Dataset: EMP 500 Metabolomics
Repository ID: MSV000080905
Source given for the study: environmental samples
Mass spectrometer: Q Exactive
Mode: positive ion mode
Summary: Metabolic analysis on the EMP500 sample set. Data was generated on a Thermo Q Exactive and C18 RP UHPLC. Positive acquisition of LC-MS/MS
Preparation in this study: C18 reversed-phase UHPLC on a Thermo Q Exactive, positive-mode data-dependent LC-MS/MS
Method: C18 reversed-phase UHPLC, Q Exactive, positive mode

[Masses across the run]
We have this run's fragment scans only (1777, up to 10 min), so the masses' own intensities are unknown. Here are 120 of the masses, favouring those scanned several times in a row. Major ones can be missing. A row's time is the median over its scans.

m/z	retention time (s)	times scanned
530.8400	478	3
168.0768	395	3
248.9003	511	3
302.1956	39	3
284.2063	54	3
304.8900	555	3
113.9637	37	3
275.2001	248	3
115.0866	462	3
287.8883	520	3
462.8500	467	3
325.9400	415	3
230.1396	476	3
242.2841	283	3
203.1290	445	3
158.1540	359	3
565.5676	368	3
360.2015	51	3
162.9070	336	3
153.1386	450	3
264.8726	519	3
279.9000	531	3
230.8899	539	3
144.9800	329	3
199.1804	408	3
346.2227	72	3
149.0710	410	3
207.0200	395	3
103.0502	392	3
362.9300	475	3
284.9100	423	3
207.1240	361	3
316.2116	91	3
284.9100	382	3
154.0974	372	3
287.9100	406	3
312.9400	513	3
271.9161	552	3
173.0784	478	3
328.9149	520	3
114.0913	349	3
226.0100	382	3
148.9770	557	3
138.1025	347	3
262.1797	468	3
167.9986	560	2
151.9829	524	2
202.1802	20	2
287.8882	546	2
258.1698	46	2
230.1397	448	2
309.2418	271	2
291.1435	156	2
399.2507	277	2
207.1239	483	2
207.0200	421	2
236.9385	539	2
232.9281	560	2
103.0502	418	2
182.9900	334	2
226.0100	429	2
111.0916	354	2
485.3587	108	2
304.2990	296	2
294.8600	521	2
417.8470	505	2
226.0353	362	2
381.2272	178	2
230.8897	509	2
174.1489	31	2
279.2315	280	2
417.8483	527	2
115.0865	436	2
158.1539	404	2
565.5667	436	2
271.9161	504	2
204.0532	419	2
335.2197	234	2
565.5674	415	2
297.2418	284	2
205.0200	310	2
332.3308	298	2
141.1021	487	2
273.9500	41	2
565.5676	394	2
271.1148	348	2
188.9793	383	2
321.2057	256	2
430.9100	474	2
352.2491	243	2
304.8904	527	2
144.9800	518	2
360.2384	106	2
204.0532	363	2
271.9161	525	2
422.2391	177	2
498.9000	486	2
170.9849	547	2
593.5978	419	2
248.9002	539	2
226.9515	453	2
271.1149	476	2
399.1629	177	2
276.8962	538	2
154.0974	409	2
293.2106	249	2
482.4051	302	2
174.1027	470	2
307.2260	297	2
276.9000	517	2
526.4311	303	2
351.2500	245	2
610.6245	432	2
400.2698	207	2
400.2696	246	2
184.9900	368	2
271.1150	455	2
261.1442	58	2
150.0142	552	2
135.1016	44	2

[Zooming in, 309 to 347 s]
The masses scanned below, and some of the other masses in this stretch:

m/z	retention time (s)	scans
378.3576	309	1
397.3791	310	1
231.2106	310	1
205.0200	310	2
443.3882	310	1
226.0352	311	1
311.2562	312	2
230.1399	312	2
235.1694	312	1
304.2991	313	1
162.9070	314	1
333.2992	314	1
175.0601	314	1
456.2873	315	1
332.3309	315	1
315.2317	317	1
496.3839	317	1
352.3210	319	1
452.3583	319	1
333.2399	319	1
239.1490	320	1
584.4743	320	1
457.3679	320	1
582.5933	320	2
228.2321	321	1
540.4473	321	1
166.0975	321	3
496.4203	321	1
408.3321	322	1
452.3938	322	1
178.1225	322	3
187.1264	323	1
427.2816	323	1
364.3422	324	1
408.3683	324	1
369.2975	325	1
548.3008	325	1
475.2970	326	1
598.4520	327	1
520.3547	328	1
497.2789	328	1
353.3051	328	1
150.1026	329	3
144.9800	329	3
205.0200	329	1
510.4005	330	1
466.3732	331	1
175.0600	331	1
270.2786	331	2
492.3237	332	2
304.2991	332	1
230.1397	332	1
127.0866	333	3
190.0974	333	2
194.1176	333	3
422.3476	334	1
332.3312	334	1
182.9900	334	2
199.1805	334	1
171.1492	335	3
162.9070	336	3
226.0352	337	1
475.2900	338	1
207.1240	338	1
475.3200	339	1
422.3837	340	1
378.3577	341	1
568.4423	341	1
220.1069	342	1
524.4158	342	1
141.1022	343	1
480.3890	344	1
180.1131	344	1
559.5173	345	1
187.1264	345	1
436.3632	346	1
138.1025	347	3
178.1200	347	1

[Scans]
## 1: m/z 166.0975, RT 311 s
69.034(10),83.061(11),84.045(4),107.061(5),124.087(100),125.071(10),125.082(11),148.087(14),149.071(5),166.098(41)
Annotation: Likely formula C8H11N3O ([M+H]+, ion C8H12N3O+).
Chance of each structure for C8H11N3O [M+H]+: N-(2,5-dimethylpyrimidin-4-yl)acetamide, CC(=O)Nc1nc(C)ncc1C (in silico): 0.09 | CC(=O)Nc1cnc(C)nc1C (in silico): 0.04 | CC(=O)Nc1nc(C)cnc1C (in silico): 0.04 | other: 0.83
Peak formulas, by exact mass: 166.098 C8H12N3O+ precursor | 149.071 C8H9N2O+ loss of NH3 | 148.087 C8H10N3+ loss of H2O | 125.071 C6H9N2O+ loss of C2H3N | 124.087 C6H10N3+ loss of C2H2O | 107.061 C6H7N2+ loss of C2H5NO | 84.045 C4H6NO+ loss of C4H6N2 | 83.061 C4H7N2+ loss of C4H5NO | 69.034 C4H5O+ loss of C4H7N3

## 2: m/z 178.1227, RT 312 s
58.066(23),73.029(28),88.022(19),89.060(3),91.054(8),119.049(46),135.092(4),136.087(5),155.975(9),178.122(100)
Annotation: Composition C11H16NO+; not identified further.
Chance of each structure for C11H16NO [M]+: trimethyl(phenacyl)azanium, C[N+](C)(C)CC(=O)c1ccccc1: 0.40 | (2-formylphenyl)methyl-trimethylazanium, C[N+](C)(C)Cc1ccccc1C=O: 0.14 | (3-formylphenyl)methyl-trimethylazanium, C[N+](C)(C)Cc1cccc(C=O)c1: 0.10 | (4-formylphenyl)methyl-trimethylazanium, C[N+](C)(C)Cc1ccc(C=O)cc1: 0.03 | other: 0.33
Peak formulas, by exact mass: 178.122 C11H16NO+ precursor | 119.049 C8H7O+ loss of C3H9N | 91.054 C7H7+ loss of C4H9NO | 58.066 C3H8N+

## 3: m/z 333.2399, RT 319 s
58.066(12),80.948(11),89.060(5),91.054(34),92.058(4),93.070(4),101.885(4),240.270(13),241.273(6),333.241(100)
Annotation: Tentative composition C21H33O3+. A better scan would help confirm this.

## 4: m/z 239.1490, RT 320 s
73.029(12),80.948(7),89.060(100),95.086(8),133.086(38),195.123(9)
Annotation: Composition C10H23O6+; not identified further. Class: Organooxygen compounds.
Peak formulas, by exact mass: 195.123 C8H19O5+ loss of C2H4O | 133.086 C6H13O3+ | 95.086 C7H11+ | 89.060 C4H9O2+ | 73.029 C3H5O2+

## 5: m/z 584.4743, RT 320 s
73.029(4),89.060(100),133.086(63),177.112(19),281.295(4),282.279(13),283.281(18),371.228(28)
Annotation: [M+NH4]+ of C30H62O9; a weak lead is CCCCCCCCCCCCCCOCCOCCOCCOCCOCCOCCOCCOCCO or something close to it.
Peak formulas, by exact mass: 371.228 C16H35O9+ | 282.279 C18H36NO+ | 177.112 C8H17O4+ | 133.086 C6H13O3+ | 89.060 C4H9O2+ | 73.029 C3H5O2+

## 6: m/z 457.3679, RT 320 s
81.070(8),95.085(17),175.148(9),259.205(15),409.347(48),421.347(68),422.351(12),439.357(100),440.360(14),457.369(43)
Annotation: Composition C30H49O3+; not identified further.
Peak formulas, by exact mass: 457.369 C30H49O3+ precursor | 439.357 C30H47O2+ loss of H2O | 421.347 C30H45O+ loss of 2 H2O | 409.347 C29H45O+ loss of CH4O2 | 259.205 C18H27O+ | 175.148 C13H19+ | 95.085 C7H11+ | 81.070 C6H9+

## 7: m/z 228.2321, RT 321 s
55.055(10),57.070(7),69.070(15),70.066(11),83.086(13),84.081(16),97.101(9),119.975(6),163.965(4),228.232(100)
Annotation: Composition C14H30NO+; not identified further.
Peak formulas, by exact mass: 228.232 C14H30NO+ precursor | 97.101 C7H13+ | 84.081 C5H10N+ | 83.086 C6H11+ | 70.066 C4H8N+ | 69.070 C5H9+ | 57.070 C4H9+ | 55.055 C4H7+

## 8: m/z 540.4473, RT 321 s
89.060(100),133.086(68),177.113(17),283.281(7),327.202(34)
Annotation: [M+NH4]+ of C28H58O8; a weak lead is CCCCCCCCCCCCCCOCCOCCOCCOCCOCCOCCOCCO or something close to it.
Peak formulas, by exact mass: 327.202 C14H31O8+

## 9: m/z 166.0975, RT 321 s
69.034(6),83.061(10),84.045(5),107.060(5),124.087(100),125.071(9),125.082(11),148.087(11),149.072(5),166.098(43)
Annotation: Likely formula C8H11N3O ([M+H]+, ion C8H12N3O+).
Chance of each structure for C8H11N3O [M+H]+: N-(2,5-dimethylpyrimidin-4-yl)acetamide, CC(=O)Nc1nc(C)ncc1C (in silico): 0.09 | CC(=O)Nc1cnc(C)nc1C (in silico): 0.04 | CC(=O)Nc1nc(C)cnc1C (in silico): 0.04 | other: 0.83
Peak formulas, by exact mass: 166.098 C8H12N3O+ precursor | 149.072 C8H9N2O+ loss of NH3 | 148.087 C8H10N3+ loss of H2O | 125.071 C6H9N2O+ loss of C2H3N | 124.087 C6H10N3+ loss of C2H2O | 107.060 C6H7N2+ loss of C2H5NO | 84.045 C4H6NO+ loss of C4H6N2 | 83.061 C4H7N2+ loss of C4H5NO | 69.034 C4H5O+ loss of C4H7N3

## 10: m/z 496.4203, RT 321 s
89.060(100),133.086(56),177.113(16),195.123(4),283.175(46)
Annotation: Likely formula C26H54O7 ([M+NH4]+, ion C26H58NO7+).
Peak formulas, by exact mass: 283.175 C12H27O7+ | 195.123 C8H19O5+

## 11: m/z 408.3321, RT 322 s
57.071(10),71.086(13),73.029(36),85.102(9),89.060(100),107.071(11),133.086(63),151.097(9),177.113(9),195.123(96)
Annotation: [M+NH4]+ of C21H42O6; probably 2-[2-[2-(2-dodecoxyethoxy)ethoxy]ethoxy]ethyl formate, CCCCCCCCCCCCOCCOCCOCCOCCOC=O or a near isomer. Class: Carboxylic acids and derivatives.
Peak formulas, by exact mass: 195.123 C8H19O5+ | 151.097 C6H15O4+ | 107.071 C4H11O3+ | 85.102 C6H13+ | 73.029 C3H5O2+ | 71.086 C5H11+ | 57.071 C4H9+

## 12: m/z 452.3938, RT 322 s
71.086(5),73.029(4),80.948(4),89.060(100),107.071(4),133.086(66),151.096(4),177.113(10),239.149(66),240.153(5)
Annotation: [M+NH4]+ of C24H50O6; probably CCCCCCCCCCCCCCOCCOCCOCCOCCOCCO or a near isomer.
Peak formulas, by exact mass: 239.149 C10H23O6+ | 151.096 C6H15O4+ | 107.071 C4H11O3+ | 73.029 C3H5O2+ | 71.086 C5H11+

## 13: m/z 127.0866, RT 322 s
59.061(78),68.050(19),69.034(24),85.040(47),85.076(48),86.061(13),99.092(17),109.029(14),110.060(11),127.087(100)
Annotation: Likely formula C6H10N2O ([M+H]+, ion C6H11N2O+).
Chance of each structure for C6H10N2O [M+H]+: 2,4-dimethyl-4,5-dihydro-1H-pyrimidin-6-one, CC1=NC(C)CC(=O)N1: 0.51 | 2,5-dimethyl-4,5-dihydro-1H-pyrimidin-6-one, CC1=NCC(C)C(=O)N1: 0.12 | 2-methyl-1,4,5,6-tetrahydro-1,3-diazepin-7-one, CC1=NCCCC(=O)N1: 0.05 | other: 0.32
Peak formulas, by exact mass: 127.087 C6H11N2O+ precursor | 110.060 C6H8NO+ loss of NH3 | 99.092 C5H11N2+ loss of CO | 86.061 C4H8NO+ loss of C2H3N | 85.076 C4H9N2+ loss of C2H2O | 85.040 C3H5N2O+ loss of C3H6 | 69.034 C4H5O+ loss of C2H6N2 | 68.050 C4H6N+ loss of C2H5NO | 59.061 C2H7N2+ loss of C4H4O

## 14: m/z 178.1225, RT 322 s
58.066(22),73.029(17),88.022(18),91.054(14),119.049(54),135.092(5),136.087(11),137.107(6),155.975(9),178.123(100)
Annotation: Composition C11H16NO+; not identified further.
Chance of each structure for C11H16NO [M]+: trimethyl(phenacyl)azanium, C[N+](C)(C)CC(=O)c1ccccc1: 0.40 | (2-formylphenyl)methyl-trimethylazanium, C[N+](C)(C)Cc1ccccc1C=O: 0.14 | (3-formylphenyl)methyl-trimethylazanium, C[N+](C)(C)Cc1cccc(C=O)c1: 0.10 | (4-formylphenyl)methyl-trimethylazanium, C[N+](C)(C)Cc1ccc(C=O)cc1: 0.03 | other: 0.33
Peak formulas, by exact mass: 178.123 C11H16NO+ precursor | 119.049 C8H7O+ loss of C3H9N | 91.054 C7H7+ loss of C4H9NO | 58.066 C3H8N+

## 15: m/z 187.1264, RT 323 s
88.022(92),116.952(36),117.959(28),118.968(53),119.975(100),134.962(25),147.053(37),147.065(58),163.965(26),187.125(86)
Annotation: No confident match or formula.

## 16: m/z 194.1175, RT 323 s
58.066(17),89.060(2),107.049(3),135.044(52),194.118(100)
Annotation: Likely formula C11H16NO2 ([M]+, ion C11H16NO2+).
Chance of each structure for C11H16NO2 [M]+: (4-carboxyphenyl)methyl-trimethylazanium, C[N+](C)(C)Cc1ccc(C(=O)O)cc1: 0.57 | (3-carboxyphenyl)methyl-trimethylazanium, C[N+](C)(C)Cc1cccc(C(=O)O)c1: 0.06 | other: 0.37
Peak formulas, by exact mass: 194.118 C11H16NO2+ precursor | 135.044 C8H7O2+ loss of C3H9N | 107.049 C7H7O+ loss of C4H9NO | 58.066 C3H8N+

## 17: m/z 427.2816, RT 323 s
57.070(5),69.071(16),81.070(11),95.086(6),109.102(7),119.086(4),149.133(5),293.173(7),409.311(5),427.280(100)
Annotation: Tentative composition C25H40NaO4+. This ion alone may not settle the call.
Peak formulas, by exact mass: 427.280 C25H40NaO4+ precursor | 293.173 C15H26NaO4+ | 149.133 C11H17+ | 119.086 C9H11+ | 109.102 C8H13+ | 95.086 C7H11+ | 81.070 C6H9+ | 69.071 C5H9+ | 57.070 C4H9+

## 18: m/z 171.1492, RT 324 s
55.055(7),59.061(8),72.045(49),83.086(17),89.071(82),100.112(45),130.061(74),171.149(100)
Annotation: Likely formula C9H18N2O ([M+H]+, ion C9H19N2O+).
Peak formulas, by exact mass: 171.149 C9H19N2O+ precursor | 100.112 C6H14N+ loss of C3H5NO | 89.071 C3H9N2O+ loss of C6H10 | 83.086 C6H11+ loss of C3H8N2O | 72.045 C3H6NO+ loss of C6H13N | 59.061 C2H7N2+ | 55.055 C4H7+

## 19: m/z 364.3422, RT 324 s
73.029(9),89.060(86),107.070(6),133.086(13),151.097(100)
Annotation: [M+NH4]+ of C20H42O4; a weak lead is 2-[2-(2-tetradecoxyethoxy)ethoxy]ethanol, CCCCCCCCCCCCCCOCCOCCOCCO or something close to it.
Peak formulas, by exact mass: 151.097 C6H15O4+ | 107.070 C4H11O3+ | 73.029 C3H5O2+

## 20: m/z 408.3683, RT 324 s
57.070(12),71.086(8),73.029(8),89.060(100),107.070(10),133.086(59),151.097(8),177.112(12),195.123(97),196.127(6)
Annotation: [M+NH4]+ of C22H46O5; a weak lead is 2-[2-[2-(2-tetradecoxyethoxy)ethoxy]ethoxy]ethanol, CCCCCCCCCCCCCCOCCOCCOCCOCCO or something close to it. Class: Organooxygen compounds.
Peak formulas, by exact mass: 195.123 C8H19O5+ | 151.097 C6H15O4+ | 107.070 C4H11O3+ | 73.029 C3H5O2+ | 71.086 C5H11+ | 57.070 C4H9+

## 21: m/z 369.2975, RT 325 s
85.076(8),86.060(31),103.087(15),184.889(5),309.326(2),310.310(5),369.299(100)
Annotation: Elutes with scan 19, and together they fit one molecule, C20H42O4, as [M+NH4]+ there and [M+Na]+ here. Without that clue: Small ions: 103.087 C4H11N2O+, 86.060 C4H8NO+, 85.076 C4H9N2+.

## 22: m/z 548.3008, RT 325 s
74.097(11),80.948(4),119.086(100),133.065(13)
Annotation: Small ions: 119.086 C9H11+, 74.097 C4H12N+.

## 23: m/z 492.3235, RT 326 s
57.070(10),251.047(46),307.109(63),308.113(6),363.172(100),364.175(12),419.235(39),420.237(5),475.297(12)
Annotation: Tentatively bis(2,4-ditert-butylphenyl) hydrogen phosphate, CC(C)(C)c1ccc(OP(=O)(O)Oc2ccc(C(C)(C)C)cc2C(C)(C)C)c(C(C)(C)C)c1 (C28H43O4P, [M+NH4]+).
Chance of each structure for C28H43O4P [M+NH4]+: bis(2,4-ditert-butylphenyl) hydrogen phosphate, CC(C)(C)c1ccc(OP(=O)(O)Oc2ccc(C(C)(C)C)cc2C(C)(C)C)c(C(C)(C)C)c1: 0.64 | bis(2,6-ditert-butylphenyl) hydrogen phosphate, CC(C)(C)c1cccc(C(C)(C)C)c1OP(=O)(O)Oc1c(C(C)(C)C)cccc1C(C)(C)C: 0.04 | bis(3,5-ditert-butylphenyl) hydrogen phosphate, CC(C)(C)c1cc(OP(=O)(O)Oc2cc(C(C)(C)C)cc(C(C)(C)C)c2)cc(C(C)(C)C)c1: 0.03 | other: 0.29
Peak formulas, by exact mass: 475.297 C28H44O4P+ loss of NH3 | 419.235 C24H36O4P+ loss of C4H11N | 363.172 C20H28O4P+ | 307.109 C16H20O4P+ | 251.047 C12H12O4P+ | 57.070 C4H9+

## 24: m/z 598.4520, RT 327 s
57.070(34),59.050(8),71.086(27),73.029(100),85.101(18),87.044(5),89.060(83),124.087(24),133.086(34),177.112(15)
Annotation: Tentative composition C30H64NO10+.
Chance of each structure for C30H60O10 [M+NH4]+: CCCCCCCCCCCCCC(=O)OCCOCCOCCOCCOCCOCCOCCOCCO: 0.16 | CCCCCCCCCCCCOCCOCCOCCOCCOCCOCCOCCOCCOC(C)=O: 0.03 | other: 0.81
Peak formulas, by exact mass: 177.112 C8H17O4+ | 133.086 C6H13O3+ | 89.060 C4H9O2+ | 87.044 C4H7O2+ | 85.101 C6H13+ | 73.029 C3H5O2+ | 71.086 C5H11+ | 59.050 C3H7O+ | 57.070 C4H9+

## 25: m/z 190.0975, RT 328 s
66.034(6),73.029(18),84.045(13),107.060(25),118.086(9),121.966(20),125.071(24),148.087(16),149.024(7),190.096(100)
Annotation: Likely formula C10H11N3O ([M+H]+, ion C10H12N3O+).
Chance of each structure for C10H11N3O [M+H]+: Cc1cc(C)n2c(=O)cc(C)nc2n1 (in silico): 0.12 | other: 0.88
Peak formulas, by exact mass: 190.096 C10H12N3O+ precursor | 148.087 C8H10N3+ loss of C2H2O | 125.071 C6H9N2O+ loss of C4H3N | 107.060 C6H7N2+ loss of C4H5NO | 84.045 C4H6NO+ | 66.034 C4H4N+

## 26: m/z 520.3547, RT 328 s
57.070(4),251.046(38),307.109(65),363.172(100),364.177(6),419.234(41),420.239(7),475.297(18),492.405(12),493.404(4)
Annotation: Tentatively bis(2,4-ditert-butylphenyl) ethyl phosphate, CCOP(=O)(Oc1ccc(C(C)(C)C)cc1C(C)(C)C)Oc1ccc(C(C)(C)C)cc1C(C)(C)C (C30H47O4P, [M+NH4]+).
Chance of each structure for C30H47O4P [M+NH4]+: bis(2,4-ditert-butylphenyl) ethyl phosphate, CCOP(=O)(Oc1ccc(C(C)(C)C)cc1C(C)(C)C)Oc1ccc(C(C)(C)C)cc1C(C)(C)C: 0.66 | other: 0.34
Peak formulas, by exact mass: 475.297 C28H44O4P+ loss of C2H7N | 419.234 C24H36O4P+ | 363.172 C20H28O4P+ | 307.109 C16H20O4P+ | 251.046 C12H12O4P+ | 57.070 C4H9+

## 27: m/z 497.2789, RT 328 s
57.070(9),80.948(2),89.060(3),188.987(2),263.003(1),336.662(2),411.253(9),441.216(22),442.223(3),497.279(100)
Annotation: Comes out with scan 23, and the two masses fit one molecule, C28H43O4P, as [M+NH4]+ there and [M+Na]+ here. Without that clue: Tentative composition C24H41N4O5S+. A better scan would help confirm this.
Chance of each structure for C24H40N4O5S [M+H]+: Cc1c(C)c(S(=O)(=O)NC(N)=NCCCC(N)C(=O)OC(C)(C)C)c(C)c2c1OC(C)(C)CC2: 0.36 | other: 0.64
Peak formulas, by exact mass: 497.279 C24H41N4O5S+ precursor | 442.223 C20H34N4O5S+• | 441.216 C20H33N4O5S+ loss of C4H8 | 411.253 C24H33N3O3+• | 57.070 C4H9+

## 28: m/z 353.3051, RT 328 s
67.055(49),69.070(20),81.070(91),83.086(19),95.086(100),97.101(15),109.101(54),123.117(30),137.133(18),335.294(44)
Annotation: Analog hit: FA 18:1 | [M+H-H2O]+ | delta +88.0524 | +C4H8O2. 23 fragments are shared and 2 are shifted. Ion formula C22H41O3+. The scaffold is a hypothesis.
Peak formulas, by exact mass: 335.294 C22H39O2+ loss of H2O | 137.133 C10H17+ | 123.117 C9H15+ | 109.101 C8H13+ | 97.101 C7H13+ | 95.086 C7H11+ | 83.086 C6H11+ | 81.070 C6H9+ | 69.070 C5H9+ | 67.055 C5H7+

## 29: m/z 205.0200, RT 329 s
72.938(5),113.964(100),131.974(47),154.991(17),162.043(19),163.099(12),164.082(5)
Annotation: Reads as inorganic or metal-containing ion.

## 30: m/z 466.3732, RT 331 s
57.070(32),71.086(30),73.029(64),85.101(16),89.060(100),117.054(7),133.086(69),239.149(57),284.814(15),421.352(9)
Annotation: Likely formula C24H48O7 ([M+NH4]+, ion C24H52NO7+).
Chance of each structure for C24H48O7 [M+NH4]+: CCCCCCCCCCCCCC(=O)OCCOCCOCCOCCOCCO: 0.07 | CCCCCCCCCCCCCOCCOCCOCCOCCOCCOC=O (in silico): 0.07 | CCCCCCCCCCCCOCCOCCOCCOCCOCCOC(C)=O: 0.04 | other: 0.82
Peak formulas, by exact mass: 421.352 C23H49O6+ loss of CH3NO | 239.149 C10H23O6+ | 117.054 C5H9O3+ | 85.101 C6H13+ | 73.029 C3H5O2+ | 71.086 C5H11+ | 57.070 C4H9+

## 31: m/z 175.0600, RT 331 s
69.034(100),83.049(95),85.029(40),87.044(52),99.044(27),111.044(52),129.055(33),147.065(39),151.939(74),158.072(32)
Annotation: Likely formula C7H10O5 ([M+H]+, ion C7H11O5+).
Chance of each structure: O=COC1COC2C(O)COC12 as [M+H]+: 0.41 | [2-(3,4-dihydroxyoxolan-2-yl)-2-hydroxyethyl] formate, O=COCC(O)C1OCC(O)C1O as [M+H-H2O]+: 0.06 | 3,5,10,11-tetraoxatricyclo[6.2.1.02,6]undecan-7-ol, OC1C2COC(O2)C2OCOC12 as [M+H]+: 0.06 | other: 0.47
Peak formulas, by exact mass: 147.065 C6H11O4+ loss of CO | 129.055 C6H9O3+ loss of CH2O2 | 111.044 C6H7O2+ loss of CH2O2 + H2O | 99.044 C5H7O2+ loss of C2H4O3 | 87.044 C4H7O2+ loss of C3H4O3 | 85.029 C4H5O2+ loss of C3H6O3 | 83.049 C5H7O+ loss of C2H4O4 | 69.034 C4H5O+

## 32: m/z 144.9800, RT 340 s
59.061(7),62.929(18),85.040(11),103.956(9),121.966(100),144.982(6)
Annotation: Reads as inorganic or metal-containing ion. A better scan would help confirm this.

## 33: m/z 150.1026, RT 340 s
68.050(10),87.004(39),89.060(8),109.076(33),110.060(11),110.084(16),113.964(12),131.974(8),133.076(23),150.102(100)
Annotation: Composition C8H12N3+; not identified further.
Peak formulas, by exact mass: 150.102 C8H12N3+ precursor | 133.076 C8H9N2+ loss of NH3 | 109.076 C6H9N2+ loss of C2H3N | 68.050 C4H6N+ loss of C4H6N2

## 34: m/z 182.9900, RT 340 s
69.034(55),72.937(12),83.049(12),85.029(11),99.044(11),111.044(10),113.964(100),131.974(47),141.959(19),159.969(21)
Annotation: Reads as inorganic or metal-containing ion. A better scan would help confirm this.

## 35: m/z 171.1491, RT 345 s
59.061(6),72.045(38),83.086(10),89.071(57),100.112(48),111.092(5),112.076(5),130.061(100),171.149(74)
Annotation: Likely formula C9H18N2O ([M+H]+, ion C9H19N2O+).
Peak formulas, by exact mass: 171.149 C9H19N2O+ precursor | 112.076 C6H10NO+ loss of C3H9N | 111.092 C6H11N2+ loss of C3H8O | 100.112 C6H14N+ loss of C3H5NO | 89.071 C3H9N2O+ loss of C6H10 | 83.086 C6H11+ loss of C3H8N2O | 72.045 C3H6NO+ loss of C6H13N | 59.061 C2H7N2+

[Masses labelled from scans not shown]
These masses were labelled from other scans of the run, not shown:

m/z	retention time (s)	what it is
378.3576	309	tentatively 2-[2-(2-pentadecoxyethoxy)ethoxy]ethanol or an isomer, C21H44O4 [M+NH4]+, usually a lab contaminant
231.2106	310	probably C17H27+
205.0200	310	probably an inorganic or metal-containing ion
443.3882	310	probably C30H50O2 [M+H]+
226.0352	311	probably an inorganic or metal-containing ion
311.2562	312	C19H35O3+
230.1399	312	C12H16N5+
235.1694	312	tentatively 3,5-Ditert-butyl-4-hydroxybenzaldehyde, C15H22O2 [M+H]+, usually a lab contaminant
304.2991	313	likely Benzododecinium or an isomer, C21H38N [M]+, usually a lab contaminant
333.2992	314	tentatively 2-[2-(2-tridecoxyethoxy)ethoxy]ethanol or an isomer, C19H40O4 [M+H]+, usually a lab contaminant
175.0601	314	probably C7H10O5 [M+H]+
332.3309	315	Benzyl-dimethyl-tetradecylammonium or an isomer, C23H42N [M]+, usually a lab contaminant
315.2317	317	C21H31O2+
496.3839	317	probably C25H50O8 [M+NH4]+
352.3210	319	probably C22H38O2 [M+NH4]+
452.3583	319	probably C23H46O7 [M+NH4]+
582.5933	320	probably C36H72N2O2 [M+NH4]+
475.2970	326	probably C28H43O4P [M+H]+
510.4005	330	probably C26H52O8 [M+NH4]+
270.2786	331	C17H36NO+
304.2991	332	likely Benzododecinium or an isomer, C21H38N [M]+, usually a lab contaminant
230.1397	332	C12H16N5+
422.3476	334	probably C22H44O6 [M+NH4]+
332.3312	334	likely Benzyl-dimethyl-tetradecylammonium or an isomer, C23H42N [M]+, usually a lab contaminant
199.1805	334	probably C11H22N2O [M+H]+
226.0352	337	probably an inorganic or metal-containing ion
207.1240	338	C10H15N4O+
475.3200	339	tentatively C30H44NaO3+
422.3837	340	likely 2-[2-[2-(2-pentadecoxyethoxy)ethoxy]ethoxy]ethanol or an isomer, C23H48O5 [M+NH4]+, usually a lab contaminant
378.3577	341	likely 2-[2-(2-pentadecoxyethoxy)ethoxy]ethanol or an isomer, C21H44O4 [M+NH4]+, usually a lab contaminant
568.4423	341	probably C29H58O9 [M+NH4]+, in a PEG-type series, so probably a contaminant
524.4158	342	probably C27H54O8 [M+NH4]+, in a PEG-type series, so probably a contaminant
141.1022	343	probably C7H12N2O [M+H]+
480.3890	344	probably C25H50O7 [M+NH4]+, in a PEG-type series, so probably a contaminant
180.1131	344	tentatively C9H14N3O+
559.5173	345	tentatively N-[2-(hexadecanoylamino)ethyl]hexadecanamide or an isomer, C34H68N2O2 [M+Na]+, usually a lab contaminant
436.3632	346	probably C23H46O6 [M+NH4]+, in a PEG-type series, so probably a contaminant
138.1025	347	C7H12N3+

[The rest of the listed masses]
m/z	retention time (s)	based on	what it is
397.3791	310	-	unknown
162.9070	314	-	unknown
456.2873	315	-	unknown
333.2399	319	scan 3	tentatively C21H33O3+
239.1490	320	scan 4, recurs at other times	C10H23O6+ (perhaps background, or a peak's tail)
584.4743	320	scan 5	tentatively CCCCCCCCCCCCCCOCCOCCOCCOCCOCCOCCOCCOCCO or an isomer, C30H62O9 [M+NH4]+, usually a lab contaminant
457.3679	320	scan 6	C30H49O3+
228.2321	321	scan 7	C14H30NO+
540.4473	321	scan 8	tentatively CCCCCCCCCCCCCCOCCOCCOCCOCCOCCOCCOCCO or an isomer, C28H58O8 [M+NH4]+, usually a lab contaminant
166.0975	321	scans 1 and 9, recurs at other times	probably C8H11N3O [M+H]+ (perhaps background, or a peak's tail)
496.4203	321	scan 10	probably C26H54O7 [M+NH4]+, in a PEG-type series, so probably a contaminant
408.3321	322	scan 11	likely 2-[2-[2-(2-dodecoxyethoxy)ethoxy]ethoxy]ethyl formate or an isomer, C21H42O6 [M+NH4]+, usually a lab contaminant
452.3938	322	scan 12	likely CCCCCCCCCCCCCCOCCOCCOCCOCCOCCO or an isomer, C24H50O6 [M+NH4]+, usually a lab contaminant
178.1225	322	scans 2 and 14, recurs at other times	C11H16NO+ (perhaps background, or a peak's tail)
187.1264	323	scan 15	unknown
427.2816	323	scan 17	tentatively C25H40NaO4+
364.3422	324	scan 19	tentatively 2-[2-(2-tetradecoxyethoxy)ethoxy]ethanol or an isomer, C20H42O4 [M+NH4]+, usually a lab contaminant
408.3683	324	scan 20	tentatively 2-[2-[2-(2-tetradecoxyethoxy)ethoxy]ethoxy]ethanol or an isomer, C22H46O5 [M+NH4]+, usually a lab contaminant
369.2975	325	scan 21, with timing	probably [M+Na]+ of the molecule that gives 364.3422 (tentatively 2-[2-(2-tetradecoxyethoxy)ethoxy]ethanol or an isomer), usually a lab contaminant
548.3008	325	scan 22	unknown
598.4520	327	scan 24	tentatively C30H64NO10+
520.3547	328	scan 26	tentatively bis(2,4-ditert-butylphenyl) ethyl phosphate, C30H47O4P [M+NH4]+, usually a lab contaminant
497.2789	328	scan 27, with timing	tentatively C24H41N4O5S+, though it may just be [M+Na]+ of the molecule that gives 492.3237 (C28H43O4P), usually a lab contaminant
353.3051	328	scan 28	C22H41O3+
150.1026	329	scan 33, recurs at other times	C8H12N3+ (perhaps background, or a peak's tail)
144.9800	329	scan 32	probably an inorganic or metal-containing ion
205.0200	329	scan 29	probably an inorganic or metal-containing ion
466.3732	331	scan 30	probably C24H48O7 [M+NH4]+
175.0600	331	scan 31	probably C7H10O5 [M+H]+
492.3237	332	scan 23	tentatively bis(2,4-ditert-butylphenyl) hydrogen phosphate, C28H43O4P [M+NH4]+, usually a lab contaminant
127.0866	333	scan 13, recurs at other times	probably C6H10N2O [M+H]+ (perhaps background, or a peak's tail)
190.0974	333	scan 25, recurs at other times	probably C10H11N3O [M+H]+ (perhaps background, or a peak's tail)
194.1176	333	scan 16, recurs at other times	probably C11H16NO2 [M]+ (perhaps background, or a peak's tail)
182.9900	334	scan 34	probably an inorganic or metal-containing ion
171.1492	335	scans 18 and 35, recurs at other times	probably C9H18N2O [M+H]+ (perhaps background, or a peak's tail)
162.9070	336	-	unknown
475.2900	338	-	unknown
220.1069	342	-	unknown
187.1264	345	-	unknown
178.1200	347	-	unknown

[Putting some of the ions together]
- At 324 s, 2 masses probably come from one molecule, tentatively 2-[2-(2-tetradecoxyethoxy)ethoxy]ethanol or an isomer (C20H42O4), usually a lab contaminant: 364.3422 [M+NH4]+ and 369.2975 [M+Na]+.